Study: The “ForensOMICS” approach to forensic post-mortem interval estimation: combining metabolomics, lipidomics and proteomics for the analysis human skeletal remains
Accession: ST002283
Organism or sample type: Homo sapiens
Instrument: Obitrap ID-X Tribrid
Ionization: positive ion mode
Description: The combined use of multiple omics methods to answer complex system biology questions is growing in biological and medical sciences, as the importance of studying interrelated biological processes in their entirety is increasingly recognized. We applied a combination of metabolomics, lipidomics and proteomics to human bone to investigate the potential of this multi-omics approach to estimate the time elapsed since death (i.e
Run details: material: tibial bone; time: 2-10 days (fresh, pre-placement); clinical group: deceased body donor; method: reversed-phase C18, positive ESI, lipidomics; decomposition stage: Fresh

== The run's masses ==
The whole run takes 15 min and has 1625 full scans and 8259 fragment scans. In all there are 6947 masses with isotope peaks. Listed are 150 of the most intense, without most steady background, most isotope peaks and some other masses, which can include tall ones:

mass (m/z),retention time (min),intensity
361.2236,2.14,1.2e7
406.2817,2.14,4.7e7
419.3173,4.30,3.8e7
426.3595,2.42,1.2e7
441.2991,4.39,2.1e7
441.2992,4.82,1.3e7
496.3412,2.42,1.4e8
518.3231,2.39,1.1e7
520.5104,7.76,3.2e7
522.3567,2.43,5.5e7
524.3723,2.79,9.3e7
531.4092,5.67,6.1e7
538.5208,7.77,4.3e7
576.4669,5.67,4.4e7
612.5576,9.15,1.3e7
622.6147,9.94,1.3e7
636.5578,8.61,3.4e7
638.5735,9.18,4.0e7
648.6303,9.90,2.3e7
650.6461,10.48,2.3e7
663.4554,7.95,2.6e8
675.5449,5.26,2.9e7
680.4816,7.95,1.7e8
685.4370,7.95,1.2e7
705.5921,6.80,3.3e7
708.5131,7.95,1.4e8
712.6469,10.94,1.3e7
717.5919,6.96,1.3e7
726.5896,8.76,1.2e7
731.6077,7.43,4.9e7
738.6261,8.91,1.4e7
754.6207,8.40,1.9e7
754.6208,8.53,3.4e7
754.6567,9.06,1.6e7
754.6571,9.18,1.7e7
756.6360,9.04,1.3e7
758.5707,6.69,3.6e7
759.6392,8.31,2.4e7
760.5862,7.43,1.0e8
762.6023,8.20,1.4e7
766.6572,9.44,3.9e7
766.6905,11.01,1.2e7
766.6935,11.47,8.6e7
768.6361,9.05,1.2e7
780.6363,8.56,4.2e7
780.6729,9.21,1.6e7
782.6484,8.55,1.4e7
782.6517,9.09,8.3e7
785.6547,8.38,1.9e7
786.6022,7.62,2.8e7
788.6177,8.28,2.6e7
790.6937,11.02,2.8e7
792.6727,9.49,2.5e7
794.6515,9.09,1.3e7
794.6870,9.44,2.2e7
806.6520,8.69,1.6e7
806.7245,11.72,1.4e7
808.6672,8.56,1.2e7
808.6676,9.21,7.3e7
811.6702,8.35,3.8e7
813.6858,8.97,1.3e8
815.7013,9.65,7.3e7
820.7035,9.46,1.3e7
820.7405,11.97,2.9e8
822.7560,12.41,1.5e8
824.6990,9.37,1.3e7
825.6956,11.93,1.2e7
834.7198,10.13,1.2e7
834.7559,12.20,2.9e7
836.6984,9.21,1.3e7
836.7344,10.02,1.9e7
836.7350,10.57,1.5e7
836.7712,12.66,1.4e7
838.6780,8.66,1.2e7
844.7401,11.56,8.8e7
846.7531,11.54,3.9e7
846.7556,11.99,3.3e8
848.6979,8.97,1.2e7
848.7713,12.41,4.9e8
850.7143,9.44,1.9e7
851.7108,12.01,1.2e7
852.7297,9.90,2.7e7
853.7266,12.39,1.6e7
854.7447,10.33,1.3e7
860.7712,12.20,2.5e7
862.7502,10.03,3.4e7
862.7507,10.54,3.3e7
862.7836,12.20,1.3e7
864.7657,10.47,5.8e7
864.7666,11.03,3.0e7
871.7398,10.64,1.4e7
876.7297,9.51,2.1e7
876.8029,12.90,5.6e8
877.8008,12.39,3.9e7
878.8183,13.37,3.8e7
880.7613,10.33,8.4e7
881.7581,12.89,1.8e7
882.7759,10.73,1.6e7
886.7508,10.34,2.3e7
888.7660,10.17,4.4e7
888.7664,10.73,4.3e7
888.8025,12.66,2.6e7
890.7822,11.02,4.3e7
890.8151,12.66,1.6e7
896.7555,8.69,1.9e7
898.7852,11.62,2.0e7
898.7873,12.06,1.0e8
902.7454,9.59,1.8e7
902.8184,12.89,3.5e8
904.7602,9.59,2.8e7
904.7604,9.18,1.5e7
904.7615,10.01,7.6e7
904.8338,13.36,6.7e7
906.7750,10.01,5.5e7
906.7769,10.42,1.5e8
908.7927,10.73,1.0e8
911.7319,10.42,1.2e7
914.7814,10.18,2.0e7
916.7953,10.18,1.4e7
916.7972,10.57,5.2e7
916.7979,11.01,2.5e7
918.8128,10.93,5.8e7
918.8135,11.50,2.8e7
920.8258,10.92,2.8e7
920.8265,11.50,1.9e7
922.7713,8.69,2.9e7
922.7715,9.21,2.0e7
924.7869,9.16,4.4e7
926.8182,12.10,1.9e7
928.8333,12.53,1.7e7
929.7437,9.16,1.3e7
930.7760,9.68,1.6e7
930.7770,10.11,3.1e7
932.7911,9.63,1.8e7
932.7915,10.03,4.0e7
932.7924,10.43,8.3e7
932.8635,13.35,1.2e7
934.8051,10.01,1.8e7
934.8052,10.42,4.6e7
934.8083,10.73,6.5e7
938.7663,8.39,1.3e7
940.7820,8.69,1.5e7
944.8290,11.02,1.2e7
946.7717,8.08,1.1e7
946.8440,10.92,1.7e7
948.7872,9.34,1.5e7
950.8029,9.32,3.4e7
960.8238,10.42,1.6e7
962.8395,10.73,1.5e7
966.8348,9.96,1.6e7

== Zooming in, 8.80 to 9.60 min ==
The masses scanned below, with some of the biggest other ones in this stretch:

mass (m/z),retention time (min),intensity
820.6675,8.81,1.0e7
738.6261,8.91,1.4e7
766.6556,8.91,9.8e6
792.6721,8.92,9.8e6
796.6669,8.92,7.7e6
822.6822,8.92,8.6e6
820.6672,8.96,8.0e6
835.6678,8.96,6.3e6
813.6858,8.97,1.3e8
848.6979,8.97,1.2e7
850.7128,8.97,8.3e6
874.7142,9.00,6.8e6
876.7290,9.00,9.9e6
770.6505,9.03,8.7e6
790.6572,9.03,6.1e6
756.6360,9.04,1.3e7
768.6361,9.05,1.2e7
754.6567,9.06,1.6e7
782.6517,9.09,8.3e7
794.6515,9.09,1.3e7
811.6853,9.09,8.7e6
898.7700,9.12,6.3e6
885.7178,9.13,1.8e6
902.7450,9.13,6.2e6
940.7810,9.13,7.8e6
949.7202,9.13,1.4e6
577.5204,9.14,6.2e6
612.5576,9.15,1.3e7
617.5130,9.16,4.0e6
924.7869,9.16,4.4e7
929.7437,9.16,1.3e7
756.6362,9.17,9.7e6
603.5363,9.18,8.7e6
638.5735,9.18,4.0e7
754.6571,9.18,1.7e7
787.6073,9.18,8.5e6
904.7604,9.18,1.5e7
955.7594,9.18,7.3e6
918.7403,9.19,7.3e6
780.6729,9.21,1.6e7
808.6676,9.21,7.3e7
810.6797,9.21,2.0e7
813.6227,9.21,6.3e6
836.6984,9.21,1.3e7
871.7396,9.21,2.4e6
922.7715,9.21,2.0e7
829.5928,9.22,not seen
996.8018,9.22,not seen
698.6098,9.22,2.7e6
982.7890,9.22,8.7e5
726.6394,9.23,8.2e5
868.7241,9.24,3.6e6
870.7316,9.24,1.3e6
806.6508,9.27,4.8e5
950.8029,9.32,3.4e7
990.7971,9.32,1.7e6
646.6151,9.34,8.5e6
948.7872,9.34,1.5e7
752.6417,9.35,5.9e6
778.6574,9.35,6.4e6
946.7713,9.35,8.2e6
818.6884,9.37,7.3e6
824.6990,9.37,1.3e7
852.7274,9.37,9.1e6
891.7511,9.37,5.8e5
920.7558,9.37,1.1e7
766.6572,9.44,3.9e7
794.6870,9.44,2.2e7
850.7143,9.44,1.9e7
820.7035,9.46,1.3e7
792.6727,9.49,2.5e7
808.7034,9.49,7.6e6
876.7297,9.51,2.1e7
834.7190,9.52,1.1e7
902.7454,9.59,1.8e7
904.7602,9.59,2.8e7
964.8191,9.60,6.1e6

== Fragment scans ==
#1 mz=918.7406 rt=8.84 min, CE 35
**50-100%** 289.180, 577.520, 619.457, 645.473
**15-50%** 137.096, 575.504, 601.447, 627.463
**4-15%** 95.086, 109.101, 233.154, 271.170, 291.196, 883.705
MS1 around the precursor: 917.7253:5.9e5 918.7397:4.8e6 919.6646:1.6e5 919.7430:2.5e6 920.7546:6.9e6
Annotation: Ion formula probably C55H100NO9+.
Annotated peaks: 883.705 = C55H95O8+ (H2O + NH3 lost) | 645.473 = C39H65O7+ | 619.457 = C37H63O7+ | 601.447 = C37H61O6+ | 577.520 = C37H69O4+ | 575.504 = C37H67O4+ | 291.196 = C18H27O3+ | 289.180 = C18H25O3+ | 271.170 = C18H23O2+ | 233.154 = C15H21O2+ | 137.096 = C9H13O+ | 109.101 = C8H13+ | 95.086 = C7H11+

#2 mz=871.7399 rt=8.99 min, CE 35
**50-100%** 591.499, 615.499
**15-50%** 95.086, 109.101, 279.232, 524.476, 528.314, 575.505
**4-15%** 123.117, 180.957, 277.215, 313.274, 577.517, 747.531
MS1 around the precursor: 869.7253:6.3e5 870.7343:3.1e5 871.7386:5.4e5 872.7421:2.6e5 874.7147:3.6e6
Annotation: By mass alone: 123.117 C9H15+, 109.101 C8H13+, 95.086 C7H11+.

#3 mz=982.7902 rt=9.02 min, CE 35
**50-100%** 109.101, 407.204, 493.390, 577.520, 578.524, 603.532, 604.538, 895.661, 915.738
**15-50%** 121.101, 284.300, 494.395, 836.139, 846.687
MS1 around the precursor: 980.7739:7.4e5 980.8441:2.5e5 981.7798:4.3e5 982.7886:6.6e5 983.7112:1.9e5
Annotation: By mass alone: 121.101 C9H13+, 109.101 C8H13+.

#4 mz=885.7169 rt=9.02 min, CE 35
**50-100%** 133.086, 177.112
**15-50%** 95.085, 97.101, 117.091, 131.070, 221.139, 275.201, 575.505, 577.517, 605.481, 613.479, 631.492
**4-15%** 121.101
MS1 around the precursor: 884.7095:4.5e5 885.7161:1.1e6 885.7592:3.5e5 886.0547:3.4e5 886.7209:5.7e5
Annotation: By mass alone: 131.070 C6H11O3+, 121.101 C9H13+, 117.091 C6H13O2+, 97.101 C7H13+, 95.085 C7H11+.

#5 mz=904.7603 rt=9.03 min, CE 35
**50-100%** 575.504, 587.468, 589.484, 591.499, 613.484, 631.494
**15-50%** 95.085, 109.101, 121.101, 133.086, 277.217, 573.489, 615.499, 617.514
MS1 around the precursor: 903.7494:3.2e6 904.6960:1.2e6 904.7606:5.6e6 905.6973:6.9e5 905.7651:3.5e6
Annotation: Ion formula probably C55H102NO8+.
Annotated peaks: 631.494 = C39H67O6+ | 617.514 = C39H69O5+ | 615.499 = C39H67O5+ | 591.499 = C37H67O5+ | 589.484 = C37H65O5+ | 587.468 = C37H63O5+ | 575.504 = C37H67O4+ | 573.489 = C37H65O4+ | 277.217 = C18H29O2+ | 121.101 = C9H13+ | 109.101 = C8H13+ | 95.085 = C7H11+

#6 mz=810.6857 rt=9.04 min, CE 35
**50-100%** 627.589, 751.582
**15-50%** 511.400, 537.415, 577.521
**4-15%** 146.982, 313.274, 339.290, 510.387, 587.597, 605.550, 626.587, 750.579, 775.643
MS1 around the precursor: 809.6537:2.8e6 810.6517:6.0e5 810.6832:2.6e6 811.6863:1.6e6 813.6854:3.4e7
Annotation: Ion formula probably C48H92NO8+. A better scan would help confirm this.

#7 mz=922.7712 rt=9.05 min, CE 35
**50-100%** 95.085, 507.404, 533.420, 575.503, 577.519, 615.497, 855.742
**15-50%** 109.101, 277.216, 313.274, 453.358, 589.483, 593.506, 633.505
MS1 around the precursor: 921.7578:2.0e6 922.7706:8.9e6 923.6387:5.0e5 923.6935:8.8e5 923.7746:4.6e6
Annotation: Ion formula probably C55H104NO9+.
Annotated peaks: 589.483 = C37H65O5+ | 577.519 = C37H69O4+ | 575.503 = C37H67O4+ | 533.420 = C33H57O5+ | 507.404 = C31H55O5+ | 453.358 = C27H49O5+ | 313.274 = C19H37O3+ | 277.216 = C18H29O2+ | 109.101 = C8H13+ | 95.085 = C7H11+

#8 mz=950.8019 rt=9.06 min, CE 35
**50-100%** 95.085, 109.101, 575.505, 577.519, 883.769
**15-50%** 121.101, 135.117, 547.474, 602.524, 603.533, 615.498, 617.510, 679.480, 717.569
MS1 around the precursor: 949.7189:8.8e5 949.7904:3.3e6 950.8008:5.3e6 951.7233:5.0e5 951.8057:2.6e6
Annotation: Ion formula probably C57H108NO9+.
Annotated peaks: 603.533 = C39H71O4+ | 577.519 = C37H69O4+ | 575.505 = C37H67O4+ | 547.474 = C35H63O4+ | 135.117 = C10H15+ | 121.101 = C9H13+ | 109.101 = C8H13+ | 95.085 = C7H11+

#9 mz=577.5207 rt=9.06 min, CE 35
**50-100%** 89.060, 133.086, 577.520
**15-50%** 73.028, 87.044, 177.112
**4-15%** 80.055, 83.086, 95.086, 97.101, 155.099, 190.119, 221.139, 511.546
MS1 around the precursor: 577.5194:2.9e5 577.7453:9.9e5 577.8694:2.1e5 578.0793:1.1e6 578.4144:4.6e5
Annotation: Elutes with scan 7, whose fragments include this mass, so it may be a piece broken off in the ion source. Without that clue: The ion is C37H69O4+. Class: Glycerolipids. A better scan would help confirm this. The spectrum may be mixed.
Annotated peaks: 577.520 = C37H69O4+ (precursor) | 97.101 = C7H13+ | 95.086 = C7H11+ | 87.044 = C4H7O2+ | 83.086 = C6H11+ | 73.028 = C3H5O2+

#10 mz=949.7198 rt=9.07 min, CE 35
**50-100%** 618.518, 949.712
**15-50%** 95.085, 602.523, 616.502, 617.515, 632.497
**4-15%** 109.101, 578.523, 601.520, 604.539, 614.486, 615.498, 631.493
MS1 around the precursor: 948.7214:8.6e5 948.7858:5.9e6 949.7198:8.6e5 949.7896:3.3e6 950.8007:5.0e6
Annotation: By mass alone: 109.101 C8H13+, 95.085 C7H11+. The spectrum may be mixed.

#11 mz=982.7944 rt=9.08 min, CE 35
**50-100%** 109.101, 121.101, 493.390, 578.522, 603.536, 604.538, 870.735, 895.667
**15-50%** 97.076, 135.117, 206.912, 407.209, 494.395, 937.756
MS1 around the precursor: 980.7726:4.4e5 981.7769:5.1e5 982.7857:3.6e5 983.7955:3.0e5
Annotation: By mass alone: 135.117 C10H15+, 121.101 C9H13+, 109.101 C8H13+, 97.076 C5H9N2+.

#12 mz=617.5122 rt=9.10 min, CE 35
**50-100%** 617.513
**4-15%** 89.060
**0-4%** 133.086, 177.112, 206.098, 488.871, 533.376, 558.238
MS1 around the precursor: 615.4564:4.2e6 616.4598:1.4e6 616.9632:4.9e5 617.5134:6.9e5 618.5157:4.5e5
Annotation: Appears at about the same time as scan 5, whose fragments include this mass, so it may be a piece formed before the scan. Going by this scan only: Ion formula probably C37H70NaO5+.

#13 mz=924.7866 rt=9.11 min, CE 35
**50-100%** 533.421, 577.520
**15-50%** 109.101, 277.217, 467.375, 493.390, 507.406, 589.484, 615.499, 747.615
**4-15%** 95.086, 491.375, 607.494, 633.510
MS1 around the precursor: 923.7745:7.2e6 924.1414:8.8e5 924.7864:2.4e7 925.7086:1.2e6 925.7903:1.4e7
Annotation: Ion formula probably C55H106NO9+.
Annotated peaks: 607.494 = C37H67O6+ | 577.520 = C37H69O4+ | 507.406 = C31H55O5+ | 493.390 = C30H53O5+ | 491.375 = C30H51O5+ | 467.375 = C28H51O5+ | 277.217 = C18H29O2+ | 109.101 = C8H13+ | 95.086 = C7H11+

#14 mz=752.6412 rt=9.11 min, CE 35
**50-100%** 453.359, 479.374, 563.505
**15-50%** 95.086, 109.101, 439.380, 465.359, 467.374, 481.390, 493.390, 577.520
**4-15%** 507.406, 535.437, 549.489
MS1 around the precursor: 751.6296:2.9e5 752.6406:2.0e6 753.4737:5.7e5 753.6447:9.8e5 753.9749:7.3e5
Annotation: Ion formula probably C45H86NO7+.
Annotated peaks: 577.520 = C37H69O4+ | 563.505 = C36H67O4+ | 549.489 = C35H65O4+ | 535.437 = C33H59O5+ | 507.406 = C31H55O5+ | 493.390 = C30H53O5+ | 481.390 = C29H53O5+ | 479.374 = C29H51O5+ | 467.374 = C28H51O5+ | 465.359 = C28H49O5+ | 453.359 = C27H49O5+ | 439.380 = C27H51O4+ | 109.101 = C8H13+ | 95.086 = C7H11+

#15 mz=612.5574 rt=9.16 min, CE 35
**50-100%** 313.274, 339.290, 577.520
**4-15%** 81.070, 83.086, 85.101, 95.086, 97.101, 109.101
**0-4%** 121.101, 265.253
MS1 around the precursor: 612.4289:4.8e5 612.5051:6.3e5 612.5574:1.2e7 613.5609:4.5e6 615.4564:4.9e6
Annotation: Level 3: DG 16:0_18:1 | C37H70O5 | [M+NH4]+.
Annotated peaks: 577.520 = C37H69O4+ (H2O + NH3 lost) | 339.290 = C21H39O3+ | 313.274 = C19H37O3+ | 109.101 = C8H13+ | 97.101 = C7H13+ | 95.086 = C7H11+ | 85.101 = C6H13+ | 83.086 = C6H11+ | 81.070 = C6H9+

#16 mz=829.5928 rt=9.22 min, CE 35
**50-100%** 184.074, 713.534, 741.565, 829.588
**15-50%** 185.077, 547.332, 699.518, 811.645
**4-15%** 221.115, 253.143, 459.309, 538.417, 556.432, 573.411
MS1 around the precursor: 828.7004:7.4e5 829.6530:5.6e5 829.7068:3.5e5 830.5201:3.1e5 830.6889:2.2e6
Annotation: No annotation.

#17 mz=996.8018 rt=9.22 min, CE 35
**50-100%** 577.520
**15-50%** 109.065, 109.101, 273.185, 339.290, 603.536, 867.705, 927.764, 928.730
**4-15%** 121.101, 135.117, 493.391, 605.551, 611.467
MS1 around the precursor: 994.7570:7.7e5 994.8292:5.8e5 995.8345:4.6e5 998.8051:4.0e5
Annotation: By mass alone: 135.117 C10H15+, 121.101 C9H13+, 109.101 C8H13+, 109.065 C7H9O+.

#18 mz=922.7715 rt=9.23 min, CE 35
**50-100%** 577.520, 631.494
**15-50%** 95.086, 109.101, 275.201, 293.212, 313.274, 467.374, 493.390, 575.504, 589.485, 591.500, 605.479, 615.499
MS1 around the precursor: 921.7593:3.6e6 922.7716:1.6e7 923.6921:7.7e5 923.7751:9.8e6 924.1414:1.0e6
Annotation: Ion formula probably C55H104NO9+.
Annotated peaks: 605.479 = C37H65O6+ | 591.500 = C37H67O5+ | 589.485 = C37H65O5+ | 577.520 = C37H69O4+ | 575.504 = C37H67O4+ | 493.390 = C30H53O5+ | 467.374 = C28H51O5+ | 313.274 = C19H37O3+ | 293.212 = C18H29O3+ | 275.201 = C18H27O2+ | 109.101 = C8H13+ | 95.086 = C7H11+

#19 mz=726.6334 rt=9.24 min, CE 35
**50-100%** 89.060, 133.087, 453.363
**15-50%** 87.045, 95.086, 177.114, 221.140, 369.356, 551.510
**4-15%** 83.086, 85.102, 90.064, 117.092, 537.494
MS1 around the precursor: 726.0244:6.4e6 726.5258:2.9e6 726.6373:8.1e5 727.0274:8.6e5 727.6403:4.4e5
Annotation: By mass alone: 117.092 C6H13O2+, 89.060 C4H9O2+, 87.045 C4H7O2+, 85.102 C6H13+, 83.086 C6H11+. Often a marker: 89.060 (polyethylene glycol unit); isomers are possible. The spectrum may be mixed.

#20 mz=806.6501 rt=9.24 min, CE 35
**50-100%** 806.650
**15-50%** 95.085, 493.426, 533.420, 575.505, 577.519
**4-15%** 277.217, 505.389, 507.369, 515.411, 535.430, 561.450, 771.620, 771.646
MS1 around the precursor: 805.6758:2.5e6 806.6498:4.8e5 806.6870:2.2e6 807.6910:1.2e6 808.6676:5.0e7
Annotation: Likely the lipid HexCer 40:1;O2 (C46H89NO8, [M+Na]+). This ion alone may not settle the call. The spectrum may be mixed.
Annotated peaks: 806.650 = C46H89NNaO8+ (precursor) | 575.505 = C37H67O4+ | 561.450 = C33H62NaO5+ | 533.420 = C31H58NaO5+ | 505.389 = C29H54NaO5+ | 493.426 = C31H57O4+ | 277.217 = C18H29O2+ | 95.085 = C7H11+

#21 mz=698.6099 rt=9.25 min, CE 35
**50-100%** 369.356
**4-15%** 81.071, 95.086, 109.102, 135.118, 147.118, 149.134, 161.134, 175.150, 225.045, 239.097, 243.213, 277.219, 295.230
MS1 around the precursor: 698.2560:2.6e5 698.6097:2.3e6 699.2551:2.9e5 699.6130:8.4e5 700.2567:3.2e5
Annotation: Ion formula probably C45H80NO4+. A better scan would help confirm this. Some main peaks are unassigned, so the spectrum may be mixed.

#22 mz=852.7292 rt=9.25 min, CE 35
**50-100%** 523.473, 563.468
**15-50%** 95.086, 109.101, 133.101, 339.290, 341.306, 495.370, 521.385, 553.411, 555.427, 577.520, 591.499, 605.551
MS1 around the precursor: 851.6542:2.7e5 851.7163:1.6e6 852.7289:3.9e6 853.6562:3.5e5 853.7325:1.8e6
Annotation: Ion formula probably C51H98NO8+.
Annotated peaks: 605.551 = C39H73O4+ | 591.499 = C37H67O5+ | 577.520 = C37H69O4+ | 563.468 = C35H63O5+ | 555.427 = C32H59O7+ | 553.411 = C32H57O7+ | 523.473 = C33H63O4+ | 495.370 = C29H51O6+ | 341.306 = C21H41O3+ | 339.290 = C21H39O3+ | 109.101 = C8H13+ | 95.086 = C7H11+

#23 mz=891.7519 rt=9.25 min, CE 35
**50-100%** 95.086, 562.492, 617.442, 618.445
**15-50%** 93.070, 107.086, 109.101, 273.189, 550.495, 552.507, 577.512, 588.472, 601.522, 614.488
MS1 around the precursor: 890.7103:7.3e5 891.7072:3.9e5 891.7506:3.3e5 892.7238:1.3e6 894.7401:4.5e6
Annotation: Ion formula probably C50H104N2O8P+. This ion alone may not settle the call. The spectrum may be mixed.

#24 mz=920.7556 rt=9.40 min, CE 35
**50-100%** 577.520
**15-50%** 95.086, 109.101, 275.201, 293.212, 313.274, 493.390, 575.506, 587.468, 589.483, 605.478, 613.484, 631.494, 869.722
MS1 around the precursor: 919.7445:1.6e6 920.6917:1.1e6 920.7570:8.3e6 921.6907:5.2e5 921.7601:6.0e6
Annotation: C55H102NO9+; most likely C55H98O9 as [M+NH4]+. No structure assigned. A better scan would help confirm this.
Annotated peaks: 631.494 = C39H67O6+ | 605.478 = C37H65O6+ | 589.483 = C37H65O5+ | 587.468 = C37H63O5+ | 577.520 = C37H69O4+ | 575.506 = C37H67O4+ | 493.390 = C30H53O5+ | 313.274 = C19H37O3+ | 293.212 = C18H29O3+ | 275.201 = C18H27O2+ | 109.101 = C8H13+ | 95.086 = C7H11+

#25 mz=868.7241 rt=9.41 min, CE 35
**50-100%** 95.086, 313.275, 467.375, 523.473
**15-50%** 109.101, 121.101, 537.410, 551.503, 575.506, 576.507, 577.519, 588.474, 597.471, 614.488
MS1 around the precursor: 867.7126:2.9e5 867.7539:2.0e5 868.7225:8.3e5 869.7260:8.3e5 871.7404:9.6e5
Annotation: By mass alone: 121.101 C9H13+, 109.101 C8H13+, 95.086 C7H11+.

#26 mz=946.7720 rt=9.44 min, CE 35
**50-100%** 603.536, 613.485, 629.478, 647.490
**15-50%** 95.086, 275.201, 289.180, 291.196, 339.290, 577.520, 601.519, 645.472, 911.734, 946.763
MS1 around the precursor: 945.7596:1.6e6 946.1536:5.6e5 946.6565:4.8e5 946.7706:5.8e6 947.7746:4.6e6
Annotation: Ion formula probably C57H104NO9+.
Annotated peaks: 946.763 = C57H104NO9+ (precursor) | 911.734 = C57H99O8+ (H2O + NH3 lost) | 647.490 = C39H67O7+ | 645.472 = C39H65O7+ | 629.478 = C39H65O6+ | 613.485 = C39H65O5+ | 603.536 = C39H71O4+ | 601.519 = C39H69O4+ | 577.520 = C37H69O4+ | 339.290 = C21H39O3+ | 291.196 = C18H27O3+ | 289.180 = C18H25O3+ | 275.201 = C18H27O2+ | 95.086 = C7H11+

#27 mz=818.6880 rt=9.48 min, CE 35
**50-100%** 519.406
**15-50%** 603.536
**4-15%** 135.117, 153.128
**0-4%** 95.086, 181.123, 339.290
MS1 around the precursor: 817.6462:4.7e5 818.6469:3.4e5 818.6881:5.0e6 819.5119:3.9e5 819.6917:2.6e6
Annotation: Ion formula probably C50H92NO7+.
Annotated peaks: 603.536 = C39H71O4+ | 519.406 = C32H55O5+ | 153.128 = C10H17O+ | 135.117 = C10H15+

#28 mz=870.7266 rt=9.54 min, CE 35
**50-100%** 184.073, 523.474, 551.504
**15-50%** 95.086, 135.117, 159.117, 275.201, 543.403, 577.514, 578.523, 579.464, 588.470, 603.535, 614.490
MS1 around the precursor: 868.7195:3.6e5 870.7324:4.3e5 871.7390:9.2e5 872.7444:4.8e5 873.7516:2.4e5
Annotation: By mass alone: 159.117 C12H15+, 135.117 C10H15+, 95.086 C7H11+.

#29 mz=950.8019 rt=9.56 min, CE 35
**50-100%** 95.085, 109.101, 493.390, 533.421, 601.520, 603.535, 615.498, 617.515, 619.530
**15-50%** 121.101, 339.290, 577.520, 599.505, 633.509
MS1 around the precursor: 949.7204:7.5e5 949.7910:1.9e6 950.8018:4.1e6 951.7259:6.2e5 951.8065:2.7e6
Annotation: By mass alone: 121.101 C9H13+, 109.101 C8H13+, 95.085 C7H11+.

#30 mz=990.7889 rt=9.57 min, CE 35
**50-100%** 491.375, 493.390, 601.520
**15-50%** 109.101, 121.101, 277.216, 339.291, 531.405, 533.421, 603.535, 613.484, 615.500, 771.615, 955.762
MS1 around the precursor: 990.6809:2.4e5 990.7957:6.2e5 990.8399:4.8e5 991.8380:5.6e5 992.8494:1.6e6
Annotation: By mass alone: 121.101 C9H13+, 109.101 C8H13+. The spectrum may be mixed.

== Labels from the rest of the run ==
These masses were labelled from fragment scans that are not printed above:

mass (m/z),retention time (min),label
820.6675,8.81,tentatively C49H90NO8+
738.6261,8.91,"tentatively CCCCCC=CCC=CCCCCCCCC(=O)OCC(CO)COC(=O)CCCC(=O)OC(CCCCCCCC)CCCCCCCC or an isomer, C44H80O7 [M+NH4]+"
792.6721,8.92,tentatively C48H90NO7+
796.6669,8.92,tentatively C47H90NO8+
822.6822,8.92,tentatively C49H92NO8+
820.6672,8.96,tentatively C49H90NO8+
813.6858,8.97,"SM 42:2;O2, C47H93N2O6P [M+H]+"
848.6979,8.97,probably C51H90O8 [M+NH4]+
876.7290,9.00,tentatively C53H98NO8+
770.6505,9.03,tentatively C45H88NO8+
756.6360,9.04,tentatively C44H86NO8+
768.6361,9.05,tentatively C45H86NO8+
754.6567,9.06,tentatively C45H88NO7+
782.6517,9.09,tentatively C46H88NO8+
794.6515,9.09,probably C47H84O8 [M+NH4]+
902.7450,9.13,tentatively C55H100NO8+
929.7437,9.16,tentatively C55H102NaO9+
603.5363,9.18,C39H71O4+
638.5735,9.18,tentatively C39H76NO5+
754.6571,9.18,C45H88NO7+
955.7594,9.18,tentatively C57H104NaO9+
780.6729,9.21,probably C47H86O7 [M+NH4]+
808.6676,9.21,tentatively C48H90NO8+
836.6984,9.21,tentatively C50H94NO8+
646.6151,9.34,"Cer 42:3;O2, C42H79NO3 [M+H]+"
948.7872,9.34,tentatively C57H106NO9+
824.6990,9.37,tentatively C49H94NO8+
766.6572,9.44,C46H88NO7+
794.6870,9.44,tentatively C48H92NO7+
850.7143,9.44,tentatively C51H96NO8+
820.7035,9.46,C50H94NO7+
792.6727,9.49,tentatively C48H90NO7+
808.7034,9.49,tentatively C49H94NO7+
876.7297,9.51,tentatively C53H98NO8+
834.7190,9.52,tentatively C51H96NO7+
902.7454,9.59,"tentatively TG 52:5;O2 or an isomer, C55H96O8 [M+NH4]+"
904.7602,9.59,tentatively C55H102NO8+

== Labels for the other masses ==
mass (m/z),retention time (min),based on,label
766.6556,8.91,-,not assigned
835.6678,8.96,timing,probably [M+Na]+ of the molecule that gives 813.6858 (SM 42:2;O2)
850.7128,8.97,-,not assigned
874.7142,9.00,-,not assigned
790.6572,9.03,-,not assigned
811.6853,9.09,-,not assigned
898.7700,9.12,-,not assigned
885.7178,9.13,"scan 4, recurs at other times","not assigned (perhaps background, or a peak's tail)"
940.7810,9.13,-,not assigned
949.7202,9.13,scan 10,not assigned
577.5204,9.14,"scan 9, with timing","C37H69O4+, probably an in-source fragment of the molecule that gives 612.5576 (DG 16:0_18:1)"
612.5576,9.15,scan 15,"DG 16:0_18:1, C37H70O5 [M+NH4]+"
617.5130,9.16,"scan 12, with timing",probably [M+Na]+ of the molecule that gives 612.5576 (DG 16:0_18:1)
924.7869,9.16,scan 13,tentatively C55H106NO9+
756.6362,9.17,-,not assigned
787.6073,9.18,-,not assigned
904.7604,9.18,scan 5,tentatively C55H102NO8+
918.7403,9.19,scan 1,tentatively C55H100NO9+
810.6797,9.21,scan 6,tentatively C48H92NO8+
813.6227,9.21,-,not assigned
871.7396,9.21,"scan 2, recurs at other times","not assigned (perhaps background, or a peak's tail)"
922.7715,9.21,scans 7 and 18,tentatively C55H104NO9+
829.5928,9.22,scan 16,not assigned
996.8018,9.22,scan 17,not assigned
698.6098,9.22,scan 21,tentatively C45H80NO4+ (the spectrum may be mixed)
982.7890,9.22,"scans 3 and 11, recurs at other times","not assigned (perhaps background, or a peak's tail)"
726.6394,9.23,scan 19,not assigned
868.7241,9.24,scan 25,not assigned
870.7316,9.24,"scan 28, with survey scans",probably an isotope peak of 868.7241
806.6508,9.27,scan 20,"likely HexCer 40:1;O2, C46H89NO8 [M+Na]+ (the spectrum may be mixed)"
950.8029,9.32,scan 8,tentatively C57H108NO9+
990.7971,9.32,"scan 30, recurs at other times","not assigned (perhaps background, or a peak's tail)"
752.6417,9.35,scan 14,tentatively C45H86NO7+
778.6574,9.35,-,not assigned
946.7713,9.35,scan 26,tentatively C57H104NO9+
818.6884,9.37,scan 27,tentatively C50H92NO7+
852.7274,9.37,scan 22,tentatively C51H98NO8+
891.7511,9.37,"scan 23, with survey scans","probably an isotope peak of 890.7466, and not the ion that its scan alone suggests"
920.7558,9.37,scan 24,probably C55H98O9 [M+NH4]+
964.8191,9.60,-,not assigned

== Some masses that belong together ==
- At 8.97 min, 2 masses probably come from one molecule, SM 42:2;O2 (C47H93N2O6P): 813.6858 [M+H]+ and 835.6678 [M+Na]+.
- At 9.15 min, 3 masses probably come from one molecule, DG 16:0_18:1 (C37H70O5): 612.5576 [M+NH4]+, 617.5130 [M+Na]+ and 577.5204 fragment.